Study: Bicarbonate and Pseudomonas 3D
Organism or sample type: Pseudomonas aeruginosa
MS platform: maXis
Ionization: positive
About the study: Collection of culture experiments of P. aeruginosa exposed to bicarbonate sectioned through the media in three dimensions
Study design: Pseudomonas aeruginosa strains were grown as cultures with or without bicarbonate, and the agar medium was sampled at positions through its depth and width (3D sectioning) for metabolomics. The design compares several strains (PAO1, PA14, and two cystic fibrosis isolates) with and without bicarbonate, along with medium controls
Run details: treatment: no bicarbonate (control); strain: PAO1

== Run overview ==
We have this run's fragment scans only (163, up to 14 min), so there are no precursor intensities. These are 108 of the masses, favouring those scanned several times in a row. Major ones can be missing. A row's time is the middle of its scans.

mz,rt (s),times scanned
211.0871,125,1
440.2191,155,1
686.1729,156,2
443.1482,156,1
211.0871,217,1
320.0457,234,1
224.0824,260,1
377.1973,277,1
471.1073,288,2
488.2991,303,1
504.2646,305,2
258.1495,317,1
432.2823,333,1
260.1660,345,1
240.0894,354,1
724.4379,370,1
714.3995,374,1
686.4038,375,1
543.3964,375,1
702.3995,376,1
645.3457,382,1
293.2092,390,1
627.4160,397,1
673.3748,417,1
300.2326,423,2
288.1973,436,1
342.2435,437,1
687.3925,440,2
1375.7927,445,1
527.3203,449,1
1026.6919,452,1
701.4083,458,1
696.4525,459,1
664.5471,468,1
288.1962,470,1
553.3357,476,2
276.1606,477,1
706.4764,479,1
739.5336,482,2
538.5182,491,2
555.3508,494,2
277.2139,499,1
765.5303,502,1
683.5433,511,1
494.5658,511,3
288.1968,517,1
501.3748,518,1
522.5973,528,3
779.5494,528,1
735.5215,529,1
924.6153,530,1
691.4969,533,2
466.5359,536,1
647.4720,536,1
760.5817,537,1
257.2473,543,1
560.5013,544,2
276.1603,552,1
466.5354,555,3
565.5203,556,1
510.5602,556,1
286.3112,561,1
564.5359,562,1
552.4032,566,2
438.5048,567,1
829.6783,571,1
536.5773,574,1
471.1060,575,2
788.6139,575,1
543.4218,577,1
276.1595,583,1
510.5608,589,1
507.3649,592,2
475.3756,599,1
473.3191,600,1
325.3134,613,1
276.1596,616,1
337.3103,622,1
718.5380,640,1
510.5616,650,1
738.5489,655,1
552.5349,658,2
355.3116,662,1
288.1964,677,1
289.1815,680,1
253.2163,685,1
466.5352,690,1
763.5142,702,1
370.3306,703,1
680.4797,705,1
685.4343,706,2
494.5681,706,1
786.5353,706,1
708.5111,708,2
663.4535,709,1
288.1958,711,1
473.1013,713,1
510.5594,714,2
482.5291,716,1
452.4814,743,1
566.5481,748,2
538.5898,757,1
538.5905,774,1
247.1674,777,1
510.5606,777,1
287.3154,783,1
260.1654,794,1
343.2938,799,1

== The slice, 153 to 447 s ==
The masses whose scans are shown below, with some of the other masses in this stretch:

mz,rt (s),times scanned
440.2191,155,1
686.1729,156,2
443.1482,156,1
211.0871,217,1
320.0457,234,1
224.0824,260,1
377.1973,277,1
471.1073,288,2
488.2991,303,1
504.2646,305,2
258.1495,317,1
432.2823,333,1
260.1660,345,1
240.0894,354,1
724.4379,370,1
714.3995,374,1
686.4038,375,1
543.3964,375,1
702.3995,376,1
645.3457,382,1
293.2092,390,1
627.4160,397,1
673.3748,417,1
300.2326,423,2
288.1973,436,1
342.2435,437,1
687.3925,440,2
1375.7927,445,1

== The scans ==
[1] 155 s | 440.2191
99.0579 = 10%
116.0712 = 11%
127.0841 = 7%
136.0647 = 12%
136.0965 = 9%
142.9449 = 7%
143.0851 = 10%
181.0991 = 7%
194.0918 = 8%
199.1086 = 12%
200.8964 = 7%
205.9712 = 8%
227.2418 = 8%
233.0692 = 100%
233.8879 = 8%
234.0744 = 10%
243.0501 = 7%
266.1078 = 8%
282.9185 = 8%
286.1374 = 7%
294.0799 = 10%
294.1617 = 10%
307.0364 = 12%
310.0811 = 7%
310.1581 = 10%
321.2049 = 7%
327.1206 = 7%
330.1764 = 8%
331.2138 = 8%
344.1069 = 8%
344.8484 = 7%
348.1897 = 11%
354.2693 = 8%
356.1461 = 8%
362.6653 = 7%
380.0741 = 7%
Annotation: Low-mass fragments fit 143.0851 C11H11+, 136.0965 C5H14NO3+, 116.0712 C5H10NO2+. No formula scored well. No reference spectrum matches.

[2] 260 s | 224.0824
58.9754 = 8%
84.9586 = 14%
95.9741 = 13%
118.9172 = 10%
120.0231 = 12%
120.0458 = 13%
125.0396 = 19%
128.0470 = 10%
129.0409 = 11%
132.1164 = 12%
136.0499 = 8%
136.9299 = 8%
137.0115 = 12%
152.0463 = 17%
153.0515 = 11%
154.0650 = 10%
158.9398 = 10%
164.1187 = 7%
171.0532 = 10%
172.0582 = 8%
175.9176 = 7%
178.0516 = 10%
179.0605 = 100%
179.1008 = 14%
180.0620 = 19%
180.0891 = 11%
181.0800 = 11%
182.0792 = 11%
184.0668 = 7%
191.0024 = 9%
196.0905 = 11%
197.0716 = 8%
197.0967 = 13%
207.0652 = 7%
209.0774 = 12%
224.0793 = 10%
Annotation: [M+H]+ of C13H9N3O; a weak lead is phenazine-1-carboxamide, NC(=O)c1cccc2nc3ccccc3nc12 or something close to it. Some main peaks are unassigned, so the spectrum may be mixed.

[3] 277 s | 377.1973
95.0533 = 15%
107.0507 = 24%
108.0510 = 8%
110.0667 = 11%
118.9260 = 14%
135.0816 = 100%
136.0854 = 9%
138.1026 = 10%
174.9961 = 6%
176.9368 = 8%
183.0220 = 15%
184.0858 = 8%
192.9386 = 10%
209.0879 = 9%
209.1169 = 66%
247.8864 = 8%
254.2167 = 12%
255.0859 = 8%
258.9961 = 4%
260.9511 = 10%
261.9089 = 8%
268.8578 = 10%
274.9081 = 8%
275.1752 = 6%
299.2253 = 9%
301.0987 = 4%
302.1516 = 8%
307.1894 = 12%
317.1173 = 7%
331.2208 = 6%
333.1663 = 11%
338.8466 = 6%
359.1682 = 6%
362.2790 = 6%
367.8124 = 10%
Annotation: Composition C21H29O6+; not identified further.

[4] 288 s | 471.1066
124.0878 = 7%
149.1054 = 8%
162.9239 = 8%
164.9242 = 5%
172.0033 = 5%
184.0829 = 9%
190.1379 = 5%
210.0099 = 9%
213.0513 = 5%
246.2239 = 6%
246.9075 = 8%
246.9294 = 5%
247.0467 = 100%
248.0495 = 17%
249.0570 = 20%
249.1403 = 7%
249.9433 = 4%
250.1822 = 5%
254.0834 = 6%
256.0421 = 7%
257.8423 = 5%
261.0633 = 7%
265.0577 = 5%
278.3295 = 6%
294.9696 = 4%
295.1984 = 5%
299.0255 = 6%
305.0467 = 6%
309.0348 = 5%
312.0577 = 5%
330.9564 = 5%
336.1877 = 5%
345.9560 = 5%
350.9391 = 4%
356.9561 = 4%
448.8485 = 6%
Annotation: [2M+Na]+ of C13H8N2O2; a weak lead is phenazine-1-carboxylic acid, O=C(O)c1cccc2nc3ccccc3nc12 or something close to it. Another ion of the same compound would help confirm this. Confidence 0.51.

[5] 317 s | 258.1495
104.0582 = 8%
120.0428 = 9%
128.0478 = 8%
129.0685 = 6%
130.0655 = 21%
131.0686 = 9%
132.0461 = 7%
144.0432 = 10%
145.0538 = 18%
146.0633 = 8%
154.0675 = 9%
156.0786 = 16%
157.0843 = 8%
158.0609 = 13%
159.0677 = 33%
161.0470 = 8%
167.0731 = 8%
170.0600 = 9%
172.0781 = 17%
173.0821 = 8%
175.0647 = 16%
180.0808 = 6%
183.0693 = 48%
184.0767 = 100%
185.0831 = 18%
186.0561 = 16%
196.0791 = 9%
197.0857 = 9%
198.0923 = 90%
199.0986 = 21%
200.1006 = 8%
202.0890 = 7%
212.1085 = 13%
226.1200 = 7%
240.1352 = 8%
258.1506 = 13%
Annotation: Precursor loses C2H6O to 212.1085. Low-mass fragments fit 130.0655 C9H8N+. No formula scored well. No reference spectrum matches.

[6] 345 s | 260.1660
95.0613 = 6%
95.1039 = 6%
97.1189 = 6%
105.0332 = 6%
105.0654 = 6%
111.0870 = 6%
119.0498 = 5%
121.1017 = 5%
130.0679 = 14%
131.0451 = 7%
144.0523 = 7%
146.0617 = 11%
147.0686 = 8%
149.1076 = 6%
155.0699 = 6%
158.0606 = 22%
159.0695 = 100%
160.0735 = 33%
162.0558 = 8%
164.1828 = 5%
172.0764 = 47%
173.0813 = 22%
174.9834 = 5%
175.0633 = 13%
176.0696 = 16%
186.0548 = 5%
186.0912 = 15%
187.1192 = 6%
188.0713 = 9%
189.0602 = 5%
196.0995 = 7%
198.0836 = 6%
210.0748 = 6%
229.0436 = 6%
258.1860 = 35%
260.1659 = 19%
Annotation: Composition C16H22NO2+; not identified further. This scan alone may not settle the call. Some main peaks are unassigned, so the spectrum may be mixed.

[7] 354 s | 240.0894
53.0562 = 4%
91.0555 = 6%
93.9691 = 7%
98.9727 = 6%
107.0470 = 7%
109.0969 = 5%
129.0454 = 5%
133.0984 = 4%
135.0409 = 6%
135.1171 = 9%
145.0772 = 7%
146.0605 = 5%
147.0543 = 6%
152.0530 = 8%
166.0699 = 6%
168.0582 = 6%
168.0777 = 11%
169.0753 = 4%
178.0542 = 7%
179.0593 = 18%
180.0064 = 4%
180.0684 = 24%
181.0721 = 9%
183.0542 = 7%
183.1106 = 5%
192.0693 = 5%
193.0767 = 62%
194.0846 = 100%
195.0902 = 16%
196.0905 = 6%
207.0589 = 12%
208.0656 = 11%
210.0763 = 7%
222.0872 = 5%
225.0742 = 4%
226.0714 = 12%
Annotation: Precursor loses CH2O2 to 194.0846, C2H4O2 to 180.0684. Low-mass fragments fit 135.1171 C10H15+. No formula scored well. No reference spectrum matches.

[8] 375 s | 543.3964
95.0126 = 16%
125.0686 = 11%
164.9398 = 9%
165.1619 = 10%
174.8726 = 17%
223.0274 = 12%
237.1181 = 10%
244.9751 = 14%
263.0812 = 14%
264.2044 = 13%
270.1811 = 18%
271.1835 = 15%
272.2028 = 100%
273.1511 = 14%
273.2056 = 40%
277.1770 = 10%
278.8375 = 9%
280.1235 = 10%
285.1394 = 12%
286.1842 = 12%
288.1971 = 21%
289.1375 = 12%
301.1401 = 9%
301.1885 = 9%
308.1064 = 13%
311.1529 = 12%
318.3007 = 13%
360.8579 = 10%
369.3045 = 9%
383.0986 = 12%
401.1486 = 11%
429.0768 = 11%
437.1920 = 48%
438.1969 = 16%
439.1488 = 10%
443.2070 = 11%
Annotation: Tentative composition C36H51N2O2+. This scan alone may not settle the call. Some main peaks are unassigned, so the spectrum may be mixed.

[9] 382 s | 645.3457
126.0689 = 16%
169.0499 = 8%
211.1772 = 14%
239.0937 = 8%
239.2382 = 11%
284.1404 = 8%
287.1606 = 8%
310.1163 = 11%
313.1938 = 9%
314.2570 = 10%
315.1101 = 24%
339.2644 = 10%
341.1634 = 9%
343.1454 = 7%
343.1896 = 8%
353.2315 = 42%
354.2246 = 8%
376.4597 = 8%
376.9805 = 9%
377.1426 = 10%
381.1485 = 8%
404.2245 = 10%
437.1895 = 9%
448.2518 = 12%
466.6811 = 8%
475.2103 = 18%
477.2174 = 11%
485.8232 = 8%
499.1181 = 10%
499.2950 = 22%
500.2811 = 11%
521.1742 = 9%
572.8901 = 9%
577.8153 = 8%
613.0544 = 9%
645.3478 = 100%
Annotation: Tentative composition C30H54NaO13+. This scan alone may not settle the call.

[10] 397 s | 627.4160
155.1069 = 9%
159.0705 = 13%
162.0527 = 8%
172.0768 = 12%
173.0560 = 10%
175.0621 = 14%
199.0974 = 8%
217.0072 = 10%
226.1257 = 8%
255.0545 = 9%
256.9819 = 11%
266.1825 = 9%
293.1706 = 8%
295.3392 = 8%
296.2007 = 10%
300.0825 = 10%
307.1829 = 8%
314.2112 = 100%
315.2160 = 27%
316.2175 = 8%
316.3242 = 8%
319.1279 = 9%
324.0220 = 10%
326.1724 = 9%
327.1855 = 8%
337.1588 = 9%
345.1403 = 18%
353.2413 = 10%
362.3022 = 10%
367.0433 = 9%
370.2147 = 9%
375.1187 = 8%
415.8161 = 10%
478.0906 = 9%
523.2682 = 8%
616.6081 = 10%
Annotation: Tentative composition C40H55N2O4+. Confidence 0.54.
Assigned peaks: 155.1069 = C9H15O2+ | 172.0768 = C11H10NO+ | 173.0560 = C6H9N2O4+ | 175.0621 = C10H9NO2+• | 199.0974 = C10H15O4+ | 296.2007 = C20H26NO+ | 314.2112 = C20H28NO2+ | 326.1724 = C20H24NO3+ | 327.1855 = C23H23N2+ | 337.1588 = C25H21O+ | 353.2413 = C19H33N2O4+ | 362.3022 = C23H40NO2+ | 370.2147 = C26H28NO+

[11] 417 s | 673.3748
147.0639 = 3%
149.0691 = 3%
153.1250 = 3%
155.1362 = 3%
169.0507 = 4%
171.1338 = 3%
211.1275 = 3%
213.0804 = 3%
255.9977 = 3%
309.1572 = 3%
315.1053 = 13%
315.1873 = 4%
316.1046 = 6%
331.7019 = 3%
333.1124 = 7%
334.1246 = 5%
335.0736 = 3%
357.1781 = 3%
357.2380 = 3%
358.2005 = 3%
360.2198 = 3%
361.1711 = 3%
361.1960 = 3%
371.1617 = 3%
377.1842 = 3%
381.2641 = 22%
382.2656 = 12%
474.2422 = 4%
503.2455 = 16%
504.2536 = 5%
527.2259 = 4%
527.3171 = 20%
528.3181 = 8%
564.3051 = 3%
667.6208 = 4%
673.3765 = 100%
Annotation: Tentative composition C32H58NaO13+. Confidence 0.57.
Assigned peaks: 147.0639 = C6H11O4+ | 153.1250 = C8H18NaO+ | 333.1124 = C21H17O4+ | 357.2380 = C21H34NaO3+ | 358.2005 = C18H30O7+• | 361.1711 = C13H29O11+ | 381.2641 = C22H37O5+ | 527.3171 = C26H48NaO9+ | 673.3765 = C32H58NaO13+ precursor
Candidates for C32H58O13 [M+Na]+, with the chance of each: Rha-Rha-C10-C10, CCCCCCCC(CC(=O)O)OC(=O)CC(CCCCCCC)OC1OC(C)C(O)C(O)C1OC1OC(C)C(O)C(O)C1O: 38% | CCCCCCCC(CC(=O)O)OC(=O)CC(CCCCCCC)OC1OC(C)C(O)C(OC2OC(C)C(O)C(O)C2O)C1O: 6% | other: 56%

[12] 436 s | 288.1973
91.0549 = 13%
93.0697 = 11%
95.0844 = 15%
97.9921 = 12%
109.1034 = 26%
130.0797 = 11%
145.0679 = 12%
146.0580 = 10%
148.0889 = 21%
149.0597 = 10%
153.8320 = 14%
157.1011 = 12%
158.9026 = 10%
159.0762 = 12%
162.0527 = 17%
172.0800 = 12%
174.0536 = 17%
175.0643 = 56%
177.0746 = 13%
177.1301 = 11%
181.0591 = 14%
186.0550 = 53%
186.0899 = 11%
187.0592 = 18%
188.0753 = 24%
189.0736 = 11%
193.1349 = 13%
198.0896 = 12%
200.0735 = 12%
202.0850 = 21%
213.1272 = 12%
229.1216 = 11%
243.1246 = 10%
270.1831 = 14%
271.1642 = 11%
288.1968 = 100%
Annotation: Tentative composition C18H26NO2+. Some main peaks are unassigned, so the spectrum may be mixed.

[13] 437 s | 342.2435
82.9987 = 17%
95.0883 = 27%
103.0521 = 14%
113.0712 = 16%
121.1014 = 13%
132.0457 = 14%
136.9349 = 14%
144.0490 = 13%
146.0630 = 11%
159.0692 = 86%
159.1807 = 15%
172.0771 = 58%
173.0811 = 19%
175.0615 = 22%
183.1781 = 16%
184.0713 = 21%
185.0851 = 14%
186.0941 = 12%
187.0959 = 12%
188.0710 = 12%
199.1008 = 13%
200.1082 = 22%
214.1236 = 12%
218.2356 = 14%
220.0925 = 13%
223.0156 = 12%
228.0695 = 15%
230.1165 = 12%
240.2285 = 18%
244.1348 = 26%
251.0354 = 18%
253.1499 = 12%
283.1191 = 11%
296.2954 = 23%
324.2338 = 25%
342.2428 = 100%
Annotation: Composition C22H32NO2+; not identified further. This scan alone may not settle the call.

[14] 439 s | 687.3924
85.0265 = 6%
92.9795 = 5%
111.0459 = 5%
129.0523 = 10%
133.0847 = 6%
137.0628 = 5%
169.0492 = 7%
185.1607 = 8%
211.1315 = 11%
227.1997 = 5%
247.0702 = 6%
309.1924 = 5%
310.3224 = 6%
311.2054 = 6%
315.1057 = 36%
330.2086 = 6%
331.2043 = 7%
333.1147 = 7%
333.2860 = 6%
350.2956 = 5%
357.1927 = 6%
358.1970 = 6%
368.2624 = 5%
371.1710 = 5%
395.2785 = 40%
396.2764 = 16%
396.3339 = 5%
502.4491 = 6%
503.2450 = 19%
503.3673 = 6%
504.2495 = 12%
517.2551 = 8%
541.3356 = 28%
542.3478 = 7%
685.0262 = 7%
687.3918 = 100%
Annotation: Tentative composition C33H60NaO13+. Confidence 0.81.
Assigned peaks: 85.0265 = C2H6NaO2+ | 129.0523 = C4H10NaO3+ | 133.0847 = C6H13O3+ | 169.0492 = C8H9O4+ | 227.1997 = C14H27O2+ | 309.1924 = C14H29O7+ | 311.2054 = C14H31O7+ | 333.1147 = C12H22NaO9+ | 357.1927 = C18H29O7+ | 371.1710 = C18H27O8+ | 396.3339 = C26H45NaO+• | 503.3673 = C29H52NaO5+ | 542.3478 = C29H50O9+• | 687.3918 = C33H60NaO13+ precursor
Candidates for C33H60O13 [M+Na]+, with the chance of each: CCCCCCCC(CC(=O)O)OC(=O)CC(CCCCCCC)OC1OC(C)C(O)C(OC2OC(C)C(O)C(O)C2CO)C1O: 7% | CCCCCCCC(CC(=O)OC)OC(=O)CC(CCCCCCC)OC1OC(C)C(O)C(O)C1OC1OC(C)C(O)C(O)C1O (in silico): 3% | other: 90%

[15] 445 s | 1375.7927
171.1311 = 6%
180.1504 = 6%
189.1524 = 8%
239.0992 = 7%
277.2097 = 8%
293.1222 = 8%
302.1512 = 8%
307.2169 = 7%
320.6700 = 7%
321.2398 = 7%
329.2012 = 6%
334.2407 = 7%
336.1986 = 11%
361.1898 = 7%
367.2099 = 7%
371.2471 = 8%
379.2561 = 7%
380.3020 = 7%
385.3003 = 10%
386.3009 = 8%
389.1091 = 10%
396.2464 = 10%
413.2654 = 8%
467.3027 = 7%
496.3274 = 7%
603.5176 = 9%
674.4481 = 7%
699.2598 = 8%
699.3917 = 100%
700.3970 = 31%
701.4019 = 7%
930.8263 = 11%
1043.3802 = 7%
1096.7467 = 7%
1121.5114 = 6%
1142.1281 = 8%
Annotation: Composition C68H120NaO26+; not identified further. Another ion of the same compound would help confirm this. Some main peaks are unassigned, so the spectrum may be mixed.

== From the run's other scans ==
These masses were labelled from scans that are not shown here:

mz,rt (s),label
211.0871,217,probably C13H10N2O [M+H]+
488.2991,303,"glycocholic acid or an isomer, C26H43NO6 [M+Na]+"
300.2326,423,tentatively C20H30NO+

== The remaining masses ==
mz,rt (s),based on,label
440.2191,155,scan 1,no label
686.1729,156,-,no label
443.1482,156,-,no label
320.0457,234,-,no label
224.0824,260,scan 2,"tentatively phenazine-1-carboxamide or an isomer, C13H9N3O [M+H]+ (the spectrum may be mixed)"
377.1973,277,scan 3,probably C21H29O6+
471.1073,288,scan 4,"tentatively phenazine-1-carboxylic acid or an isomer, C13H8N2O2 [2M+Na]+"
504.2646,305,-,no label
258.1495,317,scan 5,no label
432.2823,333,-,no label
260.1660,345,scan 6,probably C16H22NO2+ (the spectrum may be mixed)
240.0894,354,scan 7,no label
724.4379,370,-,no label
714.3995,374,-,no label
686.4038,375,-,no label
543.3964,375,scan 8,tentatively C36H51N2O2+ (the spectrum may be mixed)
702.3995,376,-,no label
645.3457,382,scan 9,tentatively C30H54NaO13+
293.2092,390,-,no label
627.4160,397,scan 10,tentatively C40H55N2O4+
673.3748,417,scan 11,tentatively C32H58NaO13+
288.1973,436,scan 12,tentatively C18H26NO2+ (the spectrum may be mixed)
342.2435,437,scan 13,probably C22H32NO2+
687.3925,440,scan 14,tentatively C33H60NaO13+
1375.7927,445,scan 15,probably C68H120NaO26+ (the spectrum may be mixed)